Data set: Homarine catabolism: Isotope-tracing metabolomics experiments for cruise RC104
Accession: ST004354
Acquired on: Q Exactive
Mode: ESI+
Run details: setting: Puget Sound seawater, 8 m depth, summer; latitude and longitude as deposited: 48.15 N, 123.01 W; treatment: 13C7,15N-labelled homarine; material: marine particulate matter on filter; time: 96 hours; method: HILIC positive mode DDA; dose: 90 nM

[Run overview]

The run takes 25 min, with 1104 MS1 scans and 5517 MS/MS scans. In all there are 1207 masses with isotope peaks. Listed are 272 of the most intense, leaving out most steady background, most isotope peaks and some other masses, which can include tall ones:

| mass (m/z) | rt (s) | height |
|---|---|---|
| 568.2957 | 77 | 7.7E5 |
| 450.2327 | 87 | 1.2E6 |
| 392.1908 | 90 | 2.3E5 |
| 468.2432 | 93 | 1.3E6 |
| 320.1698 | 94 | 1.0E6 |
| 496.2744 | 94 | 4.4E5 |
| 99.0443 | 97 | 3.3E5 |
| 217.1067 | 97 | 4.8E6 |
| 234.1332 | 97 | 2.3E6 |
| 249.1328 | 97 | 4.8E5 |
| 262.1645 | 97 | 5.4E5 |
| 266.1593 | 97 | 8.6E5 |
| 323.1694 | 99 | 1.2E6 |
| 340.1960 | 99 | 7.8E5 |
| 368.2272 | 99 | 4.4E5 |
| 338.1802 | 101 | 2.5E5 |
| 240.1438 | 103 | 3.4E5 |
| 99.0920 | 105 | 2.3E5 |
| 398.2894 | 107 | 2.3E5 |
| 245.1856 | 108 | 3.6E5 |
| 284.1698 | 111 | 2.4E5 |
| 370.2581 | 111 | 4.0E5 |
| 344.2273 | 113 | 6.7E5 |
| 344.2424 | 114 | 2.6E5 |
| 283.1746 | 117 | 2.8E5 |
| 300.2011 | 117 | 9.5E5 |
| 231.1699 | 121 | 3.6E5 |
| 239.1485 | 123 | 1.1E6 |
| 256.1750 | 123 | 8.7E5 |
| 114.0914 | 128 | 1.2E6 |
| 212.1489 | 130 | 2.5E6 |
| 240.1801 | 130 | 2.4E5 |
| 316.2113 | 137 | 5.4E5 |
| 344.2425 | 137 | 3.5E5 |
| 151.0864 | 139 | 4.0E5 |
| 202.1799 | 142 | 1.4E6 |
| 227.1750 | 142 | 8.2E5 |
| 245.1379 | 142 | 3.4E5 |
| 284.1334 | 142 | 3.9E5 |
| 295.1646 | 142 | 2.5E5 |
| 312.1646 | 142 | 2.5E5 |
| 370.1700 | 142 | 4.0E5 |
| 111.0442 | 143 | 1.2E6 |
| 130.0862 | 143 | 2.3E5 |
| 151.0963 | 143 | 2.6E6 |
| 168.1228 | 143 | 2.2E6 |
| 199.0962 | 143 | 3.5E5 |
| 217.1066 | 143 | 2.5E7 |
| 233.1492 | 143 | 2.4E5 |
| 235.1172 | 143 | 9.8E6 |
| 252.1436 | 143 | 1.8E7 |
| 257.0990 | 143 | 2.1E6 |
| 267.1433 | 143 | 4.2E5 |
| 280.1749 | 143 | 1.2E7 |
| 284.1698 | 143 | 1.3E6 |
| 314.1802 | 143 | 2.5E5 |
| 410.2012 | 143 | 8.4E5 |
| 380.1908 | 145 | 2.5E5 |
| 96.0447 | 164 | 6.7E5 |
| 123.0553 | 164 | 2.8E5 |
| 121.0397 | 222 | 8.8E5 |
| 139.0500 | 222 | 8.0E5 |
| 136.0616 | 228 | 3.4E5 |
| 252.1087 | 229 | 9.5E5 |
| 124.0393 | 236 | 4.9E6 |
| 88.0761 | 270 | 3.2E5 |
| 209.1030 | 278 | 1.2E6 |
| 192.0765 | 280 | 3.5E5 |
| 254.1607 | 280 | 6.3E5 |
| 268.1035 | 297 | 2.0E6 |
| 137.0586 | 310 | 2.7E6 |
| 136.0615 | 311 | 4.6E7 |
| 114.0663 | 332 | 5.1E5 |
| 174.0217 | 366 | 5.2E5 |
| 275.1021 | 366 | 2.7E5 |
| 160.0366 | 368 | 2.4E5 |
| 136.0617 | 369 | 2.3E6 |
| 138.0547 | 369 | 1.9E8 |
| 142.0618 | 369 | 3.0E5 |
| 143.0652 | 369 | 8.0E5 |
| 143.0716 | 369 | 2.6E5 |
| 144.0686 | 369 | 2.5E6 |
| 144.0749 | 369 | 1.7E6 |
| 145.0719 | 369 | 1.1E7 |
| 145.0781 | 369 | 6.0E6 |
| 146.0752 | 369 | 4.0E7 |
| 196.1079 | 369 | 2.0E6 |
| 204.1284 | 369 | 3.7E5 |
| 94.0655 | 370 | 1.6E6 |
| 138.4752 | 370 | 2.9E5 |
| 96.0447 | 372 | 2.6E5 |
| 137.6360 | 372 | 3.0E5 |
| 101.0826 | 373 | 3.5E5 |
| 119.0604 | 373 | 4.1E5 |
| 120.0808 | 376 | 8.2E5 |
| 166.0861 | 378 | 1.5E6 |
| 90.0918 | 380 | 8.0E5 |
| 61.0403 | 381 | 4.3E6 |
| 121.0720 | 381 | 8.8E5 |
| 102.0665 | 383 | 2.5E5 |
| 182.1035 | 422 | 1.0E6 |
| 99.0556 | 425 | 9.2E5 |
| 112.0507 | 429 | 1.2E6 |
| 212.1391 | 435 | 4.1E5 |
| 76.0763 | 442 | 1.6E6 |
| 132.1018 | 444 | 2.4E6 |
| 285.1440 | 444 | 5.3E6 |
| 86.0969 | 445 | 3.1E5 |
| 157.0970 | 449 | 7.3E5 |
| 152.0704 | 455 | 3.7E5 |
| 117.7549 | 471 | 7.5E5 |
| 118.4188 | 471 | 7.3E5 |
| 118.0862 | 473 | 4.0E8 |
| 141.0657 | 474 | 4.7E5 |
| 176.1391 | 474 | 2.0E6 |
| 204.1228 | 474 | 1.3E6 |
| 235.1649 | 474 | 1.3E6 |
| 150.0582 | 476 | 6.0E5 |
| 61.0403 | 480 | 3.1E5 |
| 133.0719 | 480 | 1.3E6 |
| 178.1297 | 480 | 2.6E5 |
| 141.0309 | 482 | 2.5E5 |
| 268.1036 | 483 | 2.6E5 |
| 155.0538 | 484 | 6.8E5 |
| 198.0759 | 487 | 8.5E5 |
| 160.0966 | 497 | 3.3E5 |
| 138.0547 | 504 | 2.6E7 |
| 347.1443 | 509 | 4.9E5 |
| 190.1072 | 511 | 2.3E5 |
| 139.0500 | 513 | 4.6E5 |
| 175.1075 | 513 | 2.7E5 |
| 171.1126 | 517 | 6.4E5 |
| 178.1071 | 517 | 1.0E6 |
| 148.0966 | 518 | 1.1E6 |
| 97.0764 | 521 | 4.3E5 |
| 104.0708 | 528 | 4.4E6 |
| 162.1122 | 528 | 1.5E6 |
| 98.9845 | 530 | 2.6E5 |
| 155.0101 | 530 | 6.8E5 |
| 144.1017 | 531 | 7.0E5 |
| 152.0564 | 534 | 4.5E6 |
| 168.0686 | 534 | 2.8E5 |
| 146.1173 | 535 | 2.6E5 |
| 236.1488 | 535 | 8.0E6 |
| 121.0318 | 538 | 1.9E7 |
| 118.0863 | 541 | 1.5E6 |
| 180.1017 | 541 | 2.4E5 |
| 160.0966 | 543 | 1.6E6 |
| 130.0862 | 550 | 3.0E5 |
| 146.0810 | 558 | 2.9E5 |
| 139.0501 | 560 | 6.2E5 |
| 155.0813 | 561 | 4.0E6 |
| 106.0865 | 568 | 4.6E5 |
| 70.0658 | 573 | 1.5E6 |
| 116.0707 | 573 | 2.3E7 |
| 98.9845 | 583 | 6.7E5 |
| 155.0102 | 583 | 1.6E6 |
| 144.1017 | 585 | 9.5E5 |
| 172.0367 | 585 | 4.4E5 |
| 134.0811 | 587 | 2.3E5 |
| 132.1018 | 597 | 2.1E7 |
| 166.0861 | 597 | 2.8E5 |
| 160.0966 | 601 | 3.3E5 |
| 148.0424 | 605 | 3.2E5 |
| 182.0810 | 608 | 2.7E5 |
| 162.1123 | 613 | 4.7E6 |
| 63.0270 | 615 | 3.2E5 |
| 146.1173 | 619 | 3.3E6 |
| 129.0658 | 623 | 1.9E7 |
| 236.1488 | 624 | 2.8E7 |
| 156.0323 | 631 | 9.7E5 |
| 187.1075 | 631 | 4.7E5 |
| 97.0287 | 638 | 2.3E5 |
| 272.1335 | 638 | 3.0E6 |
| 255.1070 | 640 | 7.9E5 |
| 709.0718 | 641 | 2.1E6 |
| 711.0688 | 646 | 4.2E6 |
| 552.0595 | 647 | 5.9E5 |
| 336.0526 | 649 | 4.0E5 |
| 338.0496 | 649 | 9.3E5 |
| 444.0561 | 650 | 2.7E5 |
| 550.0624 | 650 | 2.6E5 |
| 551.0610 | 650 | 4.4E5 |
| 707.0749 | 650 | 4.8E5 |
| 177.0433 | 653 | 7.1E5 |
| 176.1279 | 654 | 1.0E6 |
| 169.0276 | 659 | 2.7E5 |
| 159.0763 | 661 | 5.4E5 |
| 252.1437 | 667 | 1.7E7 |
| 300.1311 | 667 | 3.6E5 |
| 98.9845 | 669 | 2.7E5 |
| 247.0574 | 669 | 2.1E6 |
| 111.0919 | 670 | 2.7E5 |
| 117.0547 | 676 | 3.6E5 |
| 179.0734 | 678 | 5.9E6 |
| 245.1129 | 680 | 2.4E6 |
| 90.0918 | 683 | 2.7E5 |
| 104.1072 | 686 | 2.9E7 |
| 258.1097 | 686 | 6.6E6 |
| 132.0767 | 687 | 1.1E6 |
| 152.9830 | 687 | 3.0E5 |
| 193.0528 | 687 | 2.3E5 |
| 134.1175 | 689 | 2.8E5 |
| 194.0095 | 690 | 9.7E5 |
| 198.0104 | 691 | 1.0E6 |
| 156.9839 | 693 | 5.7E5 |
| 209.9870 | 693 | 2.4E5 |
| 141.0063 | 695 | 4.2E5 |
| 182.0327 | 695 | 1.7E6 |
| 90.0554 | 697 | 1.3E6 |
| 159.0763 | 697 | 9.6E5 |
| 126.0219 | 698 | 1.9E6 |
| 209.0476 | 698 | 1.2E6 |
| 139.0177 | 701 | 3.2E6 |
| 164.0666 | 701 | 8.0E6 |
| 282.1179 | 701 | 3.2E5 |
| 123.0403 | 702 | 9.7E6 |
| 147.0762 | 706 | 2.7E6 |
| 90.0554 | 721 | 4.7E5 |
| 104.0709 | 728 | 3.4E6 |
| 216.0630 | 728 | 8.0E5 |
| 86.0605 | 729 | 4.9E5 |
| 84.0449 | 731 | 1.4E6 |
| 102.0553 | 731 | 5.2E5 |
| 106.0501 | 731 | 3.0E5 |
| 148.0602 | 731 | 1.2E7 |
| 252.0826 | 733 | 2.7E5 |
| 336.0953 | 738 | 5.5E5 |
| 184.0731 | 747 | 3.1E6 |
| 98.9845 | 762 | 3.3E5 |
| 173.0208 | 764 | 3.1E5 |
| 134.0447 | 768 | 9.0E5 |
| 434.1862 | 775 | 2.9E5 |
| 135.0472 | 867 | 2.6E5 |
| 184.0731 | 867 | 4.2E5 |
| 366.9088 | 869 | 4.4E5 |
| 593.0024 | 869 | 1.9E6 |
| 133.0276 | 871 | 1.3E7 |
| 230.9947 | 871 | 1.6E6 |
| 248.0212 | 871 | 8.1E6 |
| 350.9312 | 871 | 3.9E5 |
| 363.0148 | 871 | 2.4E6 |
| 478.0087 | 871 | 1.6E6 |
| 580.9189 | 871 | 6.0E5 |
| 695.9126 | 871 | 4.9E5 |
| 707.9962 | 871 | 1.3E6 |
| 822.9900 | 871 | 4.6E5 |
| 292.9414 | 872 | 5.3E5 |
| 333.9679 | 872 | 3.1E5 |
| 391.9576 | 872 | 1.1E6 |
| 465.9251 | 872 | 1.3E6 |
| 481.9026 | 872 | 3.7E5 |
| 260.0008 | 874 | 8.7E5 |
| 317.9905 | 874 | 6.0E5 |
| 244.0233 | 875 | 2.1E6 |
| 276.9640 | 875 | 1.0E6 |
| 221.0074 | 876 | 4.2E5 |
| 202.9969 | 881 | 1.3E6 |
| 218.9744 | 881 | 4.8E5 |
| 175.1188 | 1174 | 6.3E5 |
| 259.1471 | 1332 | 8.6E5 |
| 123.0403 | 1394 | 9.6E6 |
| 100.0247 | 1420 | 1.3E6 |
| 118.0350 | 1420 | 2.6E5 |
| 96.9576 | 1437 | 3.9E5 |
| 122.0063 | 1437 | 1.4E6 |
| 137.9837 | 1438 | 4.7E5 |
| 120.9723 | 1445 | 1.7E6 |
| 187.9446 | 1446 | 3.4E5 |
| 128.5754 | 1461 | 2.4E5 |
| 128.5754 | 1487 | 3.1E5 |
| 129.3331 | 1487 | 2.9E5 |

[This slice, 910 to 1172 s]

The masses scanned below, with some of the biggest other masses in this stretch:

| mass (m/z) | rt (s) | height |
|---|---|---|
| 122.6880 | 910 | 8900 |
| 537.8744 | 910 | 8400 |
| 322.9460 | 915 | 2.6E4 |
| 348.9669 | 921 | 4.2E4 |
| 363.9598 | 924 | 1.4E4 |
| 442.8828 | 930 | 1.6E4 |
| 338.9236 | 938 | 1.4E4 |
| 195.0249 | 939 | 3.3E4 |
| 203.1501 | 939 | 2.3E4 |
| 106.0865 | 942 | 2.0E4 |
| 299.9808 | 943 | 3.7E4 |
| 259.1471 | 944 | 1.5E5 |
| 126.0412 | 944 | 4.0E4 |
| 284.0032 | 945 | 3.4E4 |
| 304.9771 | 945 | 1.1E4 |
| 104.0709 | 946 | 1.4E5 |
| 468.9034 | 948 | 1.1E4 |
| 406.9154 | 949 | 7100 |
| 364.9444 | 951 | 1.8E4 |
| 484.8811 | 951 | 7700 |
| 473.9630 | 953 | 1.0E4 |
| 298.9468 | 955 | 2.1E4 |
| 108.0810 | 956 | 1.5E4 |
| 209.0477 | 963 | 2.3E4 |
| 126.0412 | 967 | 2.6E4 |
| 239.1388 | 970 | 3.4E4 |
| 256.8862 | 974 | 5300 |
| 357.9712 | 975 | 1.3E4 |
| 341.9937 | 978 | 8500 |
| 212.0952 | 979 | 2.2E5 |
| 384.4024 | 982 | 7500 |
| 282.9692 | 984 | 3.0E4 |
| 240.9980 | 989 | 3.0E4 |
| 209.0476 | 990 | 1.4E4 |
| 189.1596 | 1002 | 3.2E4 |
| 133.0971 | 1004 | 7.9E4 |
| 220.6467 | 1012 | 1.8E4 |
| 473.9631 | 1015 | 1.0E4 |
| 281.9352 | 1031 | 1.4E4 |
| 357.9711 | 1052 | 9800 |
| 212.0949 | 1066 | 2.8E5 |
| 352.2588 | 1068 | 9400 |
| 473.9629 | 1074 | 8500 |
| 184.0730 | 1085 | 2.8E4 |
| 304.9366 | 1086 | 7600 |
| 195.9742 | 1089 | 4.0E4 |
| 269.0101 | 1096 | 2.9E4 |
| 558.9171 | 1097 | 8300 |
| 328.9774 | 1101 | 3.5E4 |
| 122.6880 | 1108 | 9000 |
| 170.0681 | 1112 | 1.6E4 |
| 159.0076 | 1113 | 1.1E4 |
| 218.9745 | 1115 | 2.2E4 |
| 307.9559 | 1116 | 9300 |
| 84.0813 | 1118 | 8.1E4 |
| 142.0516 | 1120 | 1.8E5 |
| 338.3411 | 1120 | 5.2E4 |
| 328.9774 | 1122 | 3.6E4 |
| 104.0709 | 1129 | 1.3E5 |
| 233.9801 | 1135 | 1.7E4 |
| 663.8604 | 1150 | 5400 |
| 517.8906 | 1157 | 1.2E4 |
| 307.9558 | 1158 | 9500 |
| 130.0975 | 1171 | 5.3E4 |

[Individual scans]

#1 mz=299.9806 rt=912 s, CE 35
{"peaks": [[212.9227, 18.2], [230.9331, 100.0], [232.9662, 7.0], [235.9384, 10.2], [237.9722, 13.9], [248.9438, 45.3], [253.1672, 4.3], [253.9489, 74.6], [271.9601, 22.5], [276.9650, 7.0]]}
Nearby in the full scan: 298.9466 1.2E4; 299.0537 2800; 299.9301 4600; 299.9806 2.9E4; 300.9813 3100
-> Reads as inorganic or metal-containing ion.

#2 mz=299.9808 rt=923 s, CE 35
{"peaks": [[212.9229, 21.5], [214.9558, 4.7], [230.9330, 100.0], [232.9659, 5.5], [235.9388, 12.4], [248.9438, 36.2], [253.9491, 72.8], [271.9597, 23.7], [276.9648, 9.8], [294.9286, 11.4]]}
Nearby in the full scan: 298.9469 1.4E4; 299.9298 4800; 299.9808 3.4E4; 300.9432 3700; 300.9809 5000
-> Reads as inorganic or metal-containing ion.

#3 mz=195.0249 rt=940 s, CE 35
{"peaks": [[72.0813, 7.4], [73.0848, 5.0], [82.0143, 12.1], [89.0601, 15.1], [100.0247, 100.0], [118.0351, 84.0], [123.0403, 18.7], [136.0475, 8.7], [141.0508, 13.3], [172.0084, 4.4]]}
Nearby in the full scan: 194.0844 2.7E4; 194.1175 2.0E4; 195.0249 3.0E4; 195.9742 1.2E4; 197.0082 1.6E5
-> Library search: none. No confident formula.

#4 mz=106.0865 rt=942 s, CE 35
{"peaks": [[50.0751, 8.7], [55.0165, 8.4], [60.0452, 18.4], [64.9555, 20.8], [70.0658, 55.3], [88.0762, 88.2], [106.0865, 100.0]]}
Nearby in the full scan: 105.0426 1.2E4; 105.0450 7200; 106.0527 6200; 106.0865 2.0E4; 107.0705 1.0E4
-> [M+H]+ of C4H11NO2; probably Diethanolamine, OCCNCCO or a near isomer.
Peak assignments:
  m/z 60.0452 C2H6NO+ (C2H6O lost)
  m/z 70.0658 C4H8N+ (2 H2O lost)
  m/z 88.0762 C4H10NO+ (H2O lost)
  m/z 106.0865 C4H12NO2+ precursor
Possible structures for C4H11NO2 [M+H]+ (probability):
  Diethanolamine, OCCNCCO (45%)
  none of these (55%)

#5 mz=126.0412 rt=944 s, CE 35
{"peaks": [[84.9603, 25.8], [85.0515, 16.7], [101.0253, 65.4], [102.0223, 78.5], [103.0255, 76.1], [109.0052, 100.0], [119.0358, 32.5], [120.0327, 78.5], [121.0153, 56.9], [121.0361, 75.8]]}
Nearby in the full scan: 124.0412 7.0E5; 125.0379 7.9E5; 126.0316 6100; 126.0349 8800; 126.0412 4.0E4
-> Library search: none. No confident formula.

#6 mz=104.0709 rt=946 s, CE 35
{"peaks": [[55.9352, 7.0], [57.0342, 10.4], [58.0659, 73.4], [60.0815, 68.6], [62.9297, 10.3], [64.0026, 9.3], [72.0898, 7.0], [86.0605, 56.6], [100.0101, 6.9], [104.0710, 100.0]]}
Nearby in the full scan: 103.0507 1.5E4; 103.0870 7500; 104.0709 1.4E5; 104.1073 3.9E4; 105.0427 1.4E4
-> [M+H]+ of C4H9NO2, probably 3-aminoisobutanoic acid, CC(CN)C(=O)O. Likely class: Carboxylic acids and derivatives.
Peak assignments:
  m/z 57.0342 C3H5O+ (CH5NO lost)
  m/z 58.0659 C3H8N+ (CH2O2 lost)
  m/z 60.0815 C3H10N+ (CO2 lost)
  m/z 86.0605 C4H8NO+ (H2O lost)
  m/z 104.0710 C4H10NO2+ precursor
Possible structures for C4H9NO2 [M+H]+ (probability):
  3-aminoisobutanoic acid, CC(CN)C(=O)O (71%)
  none of these (29%)

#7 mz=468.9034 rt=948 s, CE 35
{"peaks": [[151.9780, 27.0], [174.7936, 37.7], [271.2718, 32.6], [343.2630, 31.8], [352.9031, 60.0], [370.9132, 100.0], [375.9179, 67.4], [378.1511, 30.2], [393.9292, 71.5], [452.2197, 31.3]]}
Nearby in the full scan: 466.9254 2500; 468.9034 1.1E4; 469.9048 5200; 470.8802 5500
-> Reads as inorganic or metal-containing ion.

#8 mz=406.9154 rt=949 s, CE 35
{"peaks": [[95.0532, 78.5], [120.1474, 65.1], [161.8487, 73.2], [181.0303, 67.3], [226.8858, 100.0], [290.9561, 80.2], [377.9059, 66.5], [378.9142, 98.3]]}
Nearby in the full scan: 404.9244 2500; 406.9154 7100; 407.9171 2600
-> Reads as inorganic or metal-containing ion.

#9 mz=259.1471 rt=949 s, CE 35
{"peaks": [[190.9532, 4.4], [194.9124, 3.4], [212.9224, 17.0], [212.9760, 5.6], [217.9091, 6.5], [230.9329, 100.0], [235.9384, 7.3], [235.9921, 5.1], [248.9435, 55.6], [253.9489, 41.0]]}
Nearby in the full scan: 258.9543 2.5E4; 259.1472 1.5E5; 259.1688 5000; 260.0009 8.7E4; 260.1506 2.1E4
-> Reads as inorganic or metal-containing ion.

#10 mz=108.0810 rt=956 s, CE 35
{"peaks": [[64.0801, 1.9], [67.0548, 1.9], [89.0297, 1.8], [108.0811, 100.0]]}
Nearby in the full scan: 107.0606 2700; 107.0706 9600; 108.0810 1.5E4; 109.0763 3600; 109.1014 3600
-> Ion formula probably C7H10N+. Possibly formed in the source.

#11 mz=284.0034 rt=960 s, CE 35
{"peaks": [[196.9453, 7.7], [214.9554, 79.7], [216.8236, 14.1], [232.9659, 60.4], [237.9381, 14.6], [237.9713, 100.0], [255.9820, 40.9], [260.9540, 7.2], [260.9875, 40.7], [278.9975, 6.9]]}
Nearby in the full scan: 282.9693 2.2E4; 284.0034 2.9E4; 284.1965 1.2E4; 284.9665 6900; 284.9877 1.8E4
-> Reads as inorganic or metal-containing ion.

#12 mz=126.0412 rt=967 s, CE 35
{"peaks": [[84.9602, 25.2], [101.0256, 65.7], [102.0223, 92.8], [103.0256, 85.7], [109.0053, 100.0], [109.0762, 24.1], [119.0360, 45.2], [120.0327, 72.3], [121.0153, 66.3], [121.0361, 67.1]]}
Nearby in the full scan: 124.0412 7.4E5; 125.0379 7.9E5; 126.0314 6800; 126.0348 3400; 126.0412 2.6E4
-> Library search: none. No confident formula.

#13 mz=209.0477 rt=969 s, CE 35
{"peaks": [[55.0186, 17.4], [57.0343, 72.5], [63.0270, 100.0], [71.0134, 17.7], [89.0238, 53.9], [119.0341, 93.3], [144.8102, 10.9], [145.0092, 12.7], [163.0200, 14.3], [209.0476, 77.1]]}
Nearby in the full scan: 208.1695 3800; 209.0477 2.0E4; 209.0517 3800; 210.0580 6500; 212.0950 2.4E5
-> Ion formula probably C7H13O5S+.
Peak assignments:
  m/z 55.0186 C3H3O+
  m/z 57.0343 C3H5O+
  m/z 63.0270 C2H7S+
  m/z 71.0134 C3H3O2+
  m/z 89.0238 C3H5O3+
  m/z 119.0341 C4H7O4+ (C3H6OS lost)
  m/z 209.0476 C7H13O5S+ precursor
Possible structures for C7H13O5S [M]+ (probability):
  C[S+](C)CC(C(=O)O)C(O)C(=O)O (in silico) (9%)
  C[S+](C)CC(O)C(O)C(=O)C(=O)O (in silico) (7%)
  none of these (84%)

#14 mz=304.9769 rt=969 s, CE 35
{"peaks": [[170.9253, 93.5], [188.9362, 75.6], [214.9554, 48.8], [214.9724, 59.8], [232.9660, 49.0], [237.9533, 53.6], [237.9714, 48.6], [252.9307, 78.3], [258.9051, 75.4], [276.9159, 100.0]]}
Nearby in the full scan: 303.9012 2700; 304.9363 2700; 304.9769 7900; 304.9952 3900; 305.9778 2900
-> Reads as inorganic or metal-containing ion.

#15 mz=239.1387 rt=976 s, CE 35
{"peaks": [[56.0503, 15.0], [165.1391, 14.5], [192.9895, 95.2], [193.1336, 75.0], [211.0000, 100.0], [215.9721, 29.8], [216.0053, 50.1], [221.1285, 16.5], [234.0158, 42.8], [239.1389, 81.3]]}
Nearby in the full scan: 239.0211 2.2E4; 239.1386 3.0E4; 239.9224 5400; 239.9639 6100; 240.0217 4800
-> Ion formula probably C12H19N2O3+. Some main peaks are unassigned, so the spectrum may be mixed.

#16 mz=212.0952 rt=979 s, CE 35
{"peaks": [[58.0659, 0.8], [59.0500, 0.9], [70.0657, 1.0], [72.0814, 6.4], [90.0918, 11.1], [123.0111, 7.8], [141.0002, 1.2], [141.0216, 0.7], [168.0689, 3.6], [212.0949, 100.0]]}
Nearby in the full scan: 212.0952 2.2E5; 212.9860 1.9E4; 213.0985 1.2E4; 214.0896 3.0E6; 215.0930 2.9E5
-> Composition C7H18NO4S+; not identified further. Likely class: Organic sulfonic acids and derivatives.
Peak assignments:
  m/z 58.0659 C3H8N+
  m/z 59.0500 C3H7O+
  m/z 70.0657 C4H8N+
  m/z 72.0814 C4H10N+
  m/z 90.0918 C4H12NO+
  m/z 123.0111 C3H7O3S+ (C4H11NO lost)
  m/z 141.0216 C3H9O4S+ (C4H9N lost)
  m/z 168.0689 C5H14NO3S+ (C2H4O lost)
  m/z 212.0949 C7H18NO4S+ precursor

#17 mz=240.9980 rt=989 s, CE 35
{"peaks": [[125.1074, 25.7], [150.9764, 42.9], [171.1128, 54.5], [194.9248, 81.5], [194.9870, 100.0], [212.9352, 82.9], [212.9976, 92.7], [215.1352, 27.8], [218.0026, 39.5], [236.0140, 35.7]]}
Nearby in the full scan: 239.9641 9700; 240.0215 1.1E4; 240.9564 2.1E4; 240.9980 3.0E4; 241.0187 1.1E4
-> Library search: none. No confident formula. The spectrum may be mixed.

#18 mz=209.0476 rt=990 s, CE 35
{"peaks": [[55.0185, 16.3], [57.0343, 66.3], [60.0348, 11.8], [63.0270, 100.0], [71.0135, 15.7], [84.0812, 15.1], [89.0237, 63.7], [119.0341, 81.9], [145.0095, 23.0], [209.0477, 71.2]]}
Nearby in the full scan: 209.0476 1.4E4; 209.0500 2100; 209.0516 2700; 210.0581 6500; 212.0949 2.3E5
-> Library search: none. No confident formula. Low-mass fragments fit 119.0341 C4H7O4+, 89.0237 C3H5O3+.

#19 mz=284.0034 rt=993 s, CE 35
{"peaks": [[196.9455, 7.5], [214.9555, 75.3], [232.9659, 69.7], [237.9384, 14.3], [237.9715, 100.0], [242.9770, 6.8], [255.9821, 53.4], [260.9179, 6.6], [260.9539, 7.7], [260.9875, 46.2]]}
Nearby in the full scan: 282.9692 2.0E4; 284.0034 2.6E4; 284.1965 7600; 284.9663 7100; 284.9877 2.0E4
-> Reads as inorganic or metal-containing ion.

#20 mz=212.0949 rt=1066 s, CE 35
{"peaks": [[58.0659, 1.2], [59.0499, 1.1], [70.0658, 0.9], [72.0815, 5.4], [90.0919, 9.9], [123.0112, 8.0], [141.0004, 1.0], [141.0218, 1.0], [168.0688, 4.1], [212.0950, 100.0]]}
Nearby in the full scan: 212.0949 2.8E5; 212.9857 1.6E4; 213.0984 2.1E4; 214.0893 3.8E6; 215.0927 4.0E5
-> Composition C7H18NO4S+; not identified further.
Peak assignments:
  m/z 58.0659 C3H8N+
  m/z 59.0499 C3H7O+
  m/z 70.0658 C4H8N+
  m/z 72.0815 C4H10N+
  m/z 90.0919 C4H12NO+
  m/z 123.0112 C3H7O3S+ (C4H11NO lost)
  m/z 141.0218 C3H9O4S+ (C4H9N lost)
  m/z 168.0688 C5H14NO3S+ (C2H4O lost)
  m/z 212.0950 C7H18NO4S+ precursor

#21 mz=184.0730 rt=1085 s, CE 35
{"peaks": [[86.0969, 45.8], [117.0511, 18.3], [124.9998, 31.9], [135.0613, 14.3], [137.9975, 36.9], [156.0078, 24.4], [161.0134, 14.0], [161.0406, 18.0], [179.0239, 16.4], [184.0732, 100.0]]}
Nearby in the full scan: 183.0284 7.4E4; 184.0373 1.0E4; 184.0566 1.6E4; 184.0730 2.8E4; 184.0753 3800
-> Ion formula probably C5H15NO4P+. This spectrum alone may not be enough to confirm it. The spectrum may be mixed.

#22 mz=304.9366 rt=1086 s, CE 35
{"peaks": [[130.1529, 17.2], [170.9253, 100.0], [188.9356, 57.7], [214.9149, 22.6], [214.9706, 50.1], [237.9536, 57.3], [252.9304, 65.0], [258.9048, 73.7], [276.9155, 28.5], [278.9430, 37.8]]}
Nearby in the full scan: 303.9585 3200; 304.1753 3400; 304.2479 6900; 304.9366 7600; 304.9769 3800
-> Reads as inorganic or metal-containing ion.

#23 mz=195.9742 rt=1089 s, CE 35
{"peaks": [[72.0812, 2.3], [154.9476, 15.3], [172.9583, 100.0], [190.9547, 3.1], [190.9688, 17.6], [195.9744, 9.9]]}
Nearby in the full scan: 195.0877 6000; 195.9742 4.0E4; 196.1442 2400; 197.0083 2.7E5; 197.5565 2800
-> Reads as inorganic or metal-containing ion.

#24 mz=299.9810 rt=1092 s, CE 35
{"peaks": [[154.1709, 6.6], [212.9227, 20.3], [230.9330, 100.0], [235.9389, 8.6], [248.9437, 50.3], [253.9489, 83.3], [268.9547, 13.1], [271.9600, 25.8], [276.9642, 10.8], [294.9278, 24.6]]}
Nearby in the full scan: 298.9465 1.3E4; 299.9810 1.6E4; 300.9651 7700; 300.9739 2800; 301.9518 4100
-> Reads as inorganic or metal-containing ion.

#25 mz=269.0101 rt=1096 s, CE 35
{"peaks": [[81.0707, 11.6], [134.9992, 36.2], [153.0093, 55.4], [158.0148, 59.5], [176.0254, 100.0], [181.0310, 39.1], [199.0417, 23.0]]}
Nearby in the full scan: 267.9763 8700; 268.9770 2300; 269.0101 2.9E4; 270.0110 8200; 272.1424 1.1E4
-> Reads as metal adduct ion.

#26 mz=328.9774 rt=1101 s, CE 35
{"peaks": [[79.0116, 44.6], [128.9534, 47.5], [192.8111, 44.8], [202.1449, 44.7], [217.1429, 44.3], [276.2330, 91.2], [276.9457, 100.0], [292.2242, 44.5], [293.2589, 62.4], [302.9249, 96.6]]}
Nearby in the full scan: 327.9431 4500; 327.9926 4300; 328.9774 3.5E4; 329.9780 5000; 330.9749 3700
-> Reads as inorganic or metal-containing ion. A better scan would help confirm this.

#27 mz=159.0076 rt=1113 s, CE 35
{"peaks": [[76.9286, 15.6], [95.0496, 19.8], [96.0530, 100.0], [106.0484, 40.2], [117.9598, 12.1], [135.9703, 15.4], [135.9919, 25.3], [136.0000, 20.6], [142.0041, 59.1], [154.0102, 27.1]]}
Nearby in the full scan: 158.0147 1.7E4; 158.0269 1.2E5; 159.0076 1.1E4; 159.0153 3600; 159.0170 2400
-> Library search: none. No confident formula. The spectrum may be mixed.

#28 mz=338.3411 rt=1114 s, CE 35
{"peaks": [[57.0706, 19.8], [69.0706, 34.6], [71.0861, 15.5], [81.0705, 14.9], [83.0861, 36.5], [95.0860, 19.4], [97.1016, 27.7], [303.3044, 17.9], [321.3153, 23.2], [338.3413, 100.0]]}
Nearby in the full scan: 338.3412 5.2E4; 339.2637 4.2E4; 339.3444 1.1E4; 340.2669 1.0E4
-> Ion C22H44NO+, likely [M+H]+ of C22H43NO; structure open.
Peak assignments:
  m/z 57.0706 C4H9+
  m/z 69.0706 C5H9+
  m/z 71.0861 C5H11+
  m/z 81.0705 C6H9+
  m/z 83.0861 C6H11+
  m/z 95.0860 C7H11+
  m/z 97.1016 C7H13+
  m/z 303.3044 C22H39+ (H2O + NH3 lost)
  m/z 321.3153 C22H41O+ (NH3 lost)
  m/z 338.3413 C22H44NO+ precursor

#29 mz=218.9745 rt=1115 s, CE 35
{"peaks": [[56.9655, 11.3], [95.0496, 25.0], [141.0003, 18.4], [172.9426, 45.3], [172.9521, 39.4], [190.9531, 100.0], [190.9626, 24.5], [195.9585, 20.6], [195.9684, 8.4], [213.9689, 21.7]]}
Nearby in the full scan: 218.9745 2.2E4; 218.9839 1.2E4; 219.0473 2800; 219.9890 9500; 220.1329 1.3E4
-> Reads as inorganic or metal-containing ion.

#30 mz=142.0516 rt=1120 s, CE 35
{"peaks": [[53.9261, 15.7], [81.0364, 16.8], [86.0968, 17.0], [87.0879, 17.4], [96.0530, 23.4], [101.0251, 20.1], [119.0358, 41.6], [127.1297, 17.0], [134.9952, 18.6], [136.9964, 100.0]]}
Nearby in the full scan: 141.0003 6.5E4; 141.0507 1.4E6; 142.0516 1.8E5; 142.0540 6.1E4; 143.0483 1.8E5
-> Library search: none. No confident formula.

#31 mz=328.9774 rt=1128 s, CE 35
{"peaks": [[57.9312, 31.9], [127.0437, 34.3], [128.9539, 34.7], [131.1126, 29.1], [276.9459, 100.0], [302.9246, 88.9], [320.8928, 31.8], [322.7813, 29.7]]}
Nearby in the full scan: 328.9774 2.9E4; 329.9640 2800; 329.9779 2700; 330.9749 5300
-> Reads as inorganic or metal-containing ion.

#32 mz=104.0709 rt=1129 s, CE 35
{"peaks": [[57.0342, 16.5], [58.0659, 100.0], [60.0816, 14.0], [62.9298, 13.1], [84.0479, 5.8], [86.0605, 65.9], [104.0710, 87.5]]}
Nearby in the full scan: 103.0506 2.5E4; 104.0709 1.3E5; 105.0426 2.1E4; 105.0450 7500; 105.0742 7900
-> [M+H]+ of C4H9NO2; a weak lead is 3-aminoisobutanoic acid, CC(CN)C(=O)O or something close to it.
Peak assignments:
  m/z 57.0342 C3H5O+ (CH5NO lost)
  m/z 58.0659 C3H8N+ (CH2O2 lost)
  m/z 60.0816 C3H10N+ (CO2 lost)
  m/z 86.0605 C4H8NO+ (H2O lost)
  m/z 104.0710 C4H10NO2+ precursor
Possible structures for C4H9NO2 [M+H]+ (probability):
  3-aminoisobutanoic acid, CC(CN)C(=O)O (35%)
  none of these (65%)

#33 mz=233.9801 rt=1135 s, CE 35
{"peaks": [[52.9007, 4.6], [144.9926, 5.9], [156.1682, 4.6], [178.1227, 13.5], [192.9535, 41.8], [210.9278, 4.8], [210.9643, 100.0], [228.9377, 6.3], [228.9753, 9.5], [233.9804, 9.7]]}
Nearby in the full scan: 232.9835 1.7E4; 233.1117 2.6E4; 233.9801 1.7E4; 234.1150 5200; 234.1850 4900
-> Reads as inorganic or metal-containing ion.

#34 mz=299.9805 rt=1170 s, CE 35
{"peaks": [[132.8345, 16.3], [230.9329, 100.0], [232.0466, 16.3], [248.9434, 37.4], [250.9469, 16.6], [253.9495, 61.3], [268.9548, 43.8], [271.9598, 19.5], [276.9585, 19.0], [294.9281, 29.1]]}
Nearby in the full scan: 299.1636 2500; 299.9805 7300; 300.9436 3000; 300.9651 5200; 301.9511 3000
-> Reads as inorganic or metal-containing ion.

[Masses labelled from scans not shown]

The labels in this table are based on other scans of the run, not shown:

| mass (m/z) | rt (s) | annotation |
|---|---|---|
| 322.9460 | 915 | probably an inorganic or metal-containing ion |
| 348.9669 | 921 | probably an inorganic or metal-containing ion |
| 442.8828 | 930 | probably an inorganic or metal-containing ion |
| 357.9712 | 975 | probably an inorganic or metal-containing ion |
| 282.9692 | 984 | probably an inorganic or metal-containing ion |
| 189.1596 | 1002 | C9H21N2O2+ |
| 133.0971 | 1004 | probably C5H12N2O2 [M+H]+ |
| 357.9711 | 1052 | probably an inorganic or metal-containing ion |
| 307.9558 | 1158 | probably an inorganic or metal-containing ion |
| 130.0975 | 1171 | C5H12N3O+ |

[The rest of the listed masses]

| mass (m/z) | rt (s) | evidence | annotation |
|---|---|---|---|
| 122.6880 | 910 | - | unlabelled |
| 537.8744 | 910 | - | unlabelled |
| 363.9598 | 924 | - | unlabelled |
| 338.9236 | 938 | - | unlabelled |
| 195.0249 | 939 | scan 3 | unlabelled |
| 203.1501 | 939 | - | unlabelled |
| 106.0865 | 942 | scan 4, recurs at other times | likely Diethanolamine or an isomer, C4H11NO2 [M+H]+, usually a lab contaminant (perhaps background, or a peak's tail) |
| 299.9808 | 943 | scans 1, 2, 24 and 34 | probably an inorganic or metal-containing ion |
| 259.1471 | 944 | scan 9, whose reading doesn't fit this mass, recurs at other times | unlabelled (perhaps background, or a peak's tail) |
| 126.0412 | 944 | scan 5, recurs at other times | unlabelled (perhaps background, or a peak's tail) |
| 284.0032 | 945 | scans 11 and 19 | probably an inorganic or metal-containing ion |
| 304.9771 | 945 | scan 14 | probably an inorganic or metal-containing ion |
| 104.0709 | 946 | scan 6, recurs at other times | likely 3-aminoisobutanoic acid, C4H9NO2 [M+H]+ (perhaps background, or a peak's tail) |
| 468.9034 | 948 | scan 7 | probably an inorganic or metal-containing ion |
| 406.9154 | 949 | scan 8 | probably an inorganic or metal-containing ion |
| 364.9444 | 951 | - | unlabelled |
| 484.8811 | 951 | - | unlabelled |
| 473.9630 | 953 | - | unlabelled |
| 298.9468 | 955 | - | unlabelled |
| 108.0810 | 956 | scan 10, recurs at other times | tentatively C7H10N+ (perhaps background, or a peak's tail) |
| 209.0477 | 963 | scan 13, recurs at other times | tentatively C7H13O5S+ (perhaps background, or a peak's tail) |
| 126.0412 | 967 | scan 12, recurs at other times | unlabelled (perhaps background, or a peak's tail) |
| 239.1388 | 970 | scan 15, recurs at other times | tentatively C12H19N2O3+ (the spectrum may be mixed) (perhaps background, or a peak's tail) |
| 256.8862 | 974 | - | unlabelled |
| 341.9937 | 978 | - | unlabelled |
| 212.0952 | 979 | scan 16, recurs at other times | C7H18NO4S+ (perhaps background, or a peak's tail) |
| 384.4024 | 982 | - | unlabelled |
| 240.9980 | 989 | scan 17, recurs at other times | unlabelled (perhaps background, or a peak's tail) |
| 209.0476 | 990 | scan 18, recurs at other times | unlabelled (perhaps background, or a peak's tail) |
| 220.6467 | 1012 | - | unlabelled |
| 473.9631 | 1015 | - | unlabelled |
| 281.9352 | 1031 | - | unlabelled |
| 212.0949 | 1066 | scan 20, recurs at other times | C7H18NO4S+ (perhaps background, or a peak's tail) |
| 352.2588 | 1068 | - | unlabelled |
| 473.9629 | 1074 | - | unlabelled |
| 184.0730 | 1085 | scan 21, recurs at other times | tentatively C5H15NO4P+ (the spectrum may be mixed) (perhaps background, or a peak's tail) |
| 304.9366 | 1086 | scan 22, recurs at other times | probably an inorganic or metal-containing ion (perhaps background, or a peak's tail) |
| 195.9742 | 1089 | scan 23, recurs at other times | probably an inorganic or metal-containing ion (perhaps background, or a peak's tail) |
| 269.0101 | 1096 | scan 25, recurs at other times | probably a metal adduct ion (perhaps background, or a peak's tail) |
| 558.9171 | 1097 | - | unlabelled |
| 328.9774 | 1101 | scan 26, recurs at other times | probably an inorganic or metal-containing ion (perhaps background, or a peak's tail) |
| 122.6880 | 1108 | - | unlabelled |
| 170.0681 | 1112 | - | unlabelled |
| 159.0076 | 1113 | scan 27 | unlabelled |
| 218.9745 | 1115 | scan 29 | probably an inorganic or metal-containing ion |
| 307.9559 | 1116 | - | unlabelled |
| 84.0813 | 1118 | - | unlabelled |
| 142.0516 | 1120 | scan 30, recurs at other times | unlabelled (perhaps background, or a peak's tail) |
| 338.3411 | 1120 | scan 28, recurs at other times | probably C22H43NO [M+H]+ (perhaps background, or a peak's tail) |
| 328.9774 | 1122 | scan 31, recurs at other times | probably an inorganic or metal-containing ion (perhaps background, or a peak's tail) |
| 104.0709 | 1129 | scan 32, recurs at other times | tentatively 3-aminoisobutanoic acid or an isomer, C4H9NO2 [M+H]+ (perhaps background, or a peak's tail) |
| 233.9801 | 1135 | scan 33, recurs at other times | probably an inorganic or metal-containing ion (perhaps background, or a peak's tail) |
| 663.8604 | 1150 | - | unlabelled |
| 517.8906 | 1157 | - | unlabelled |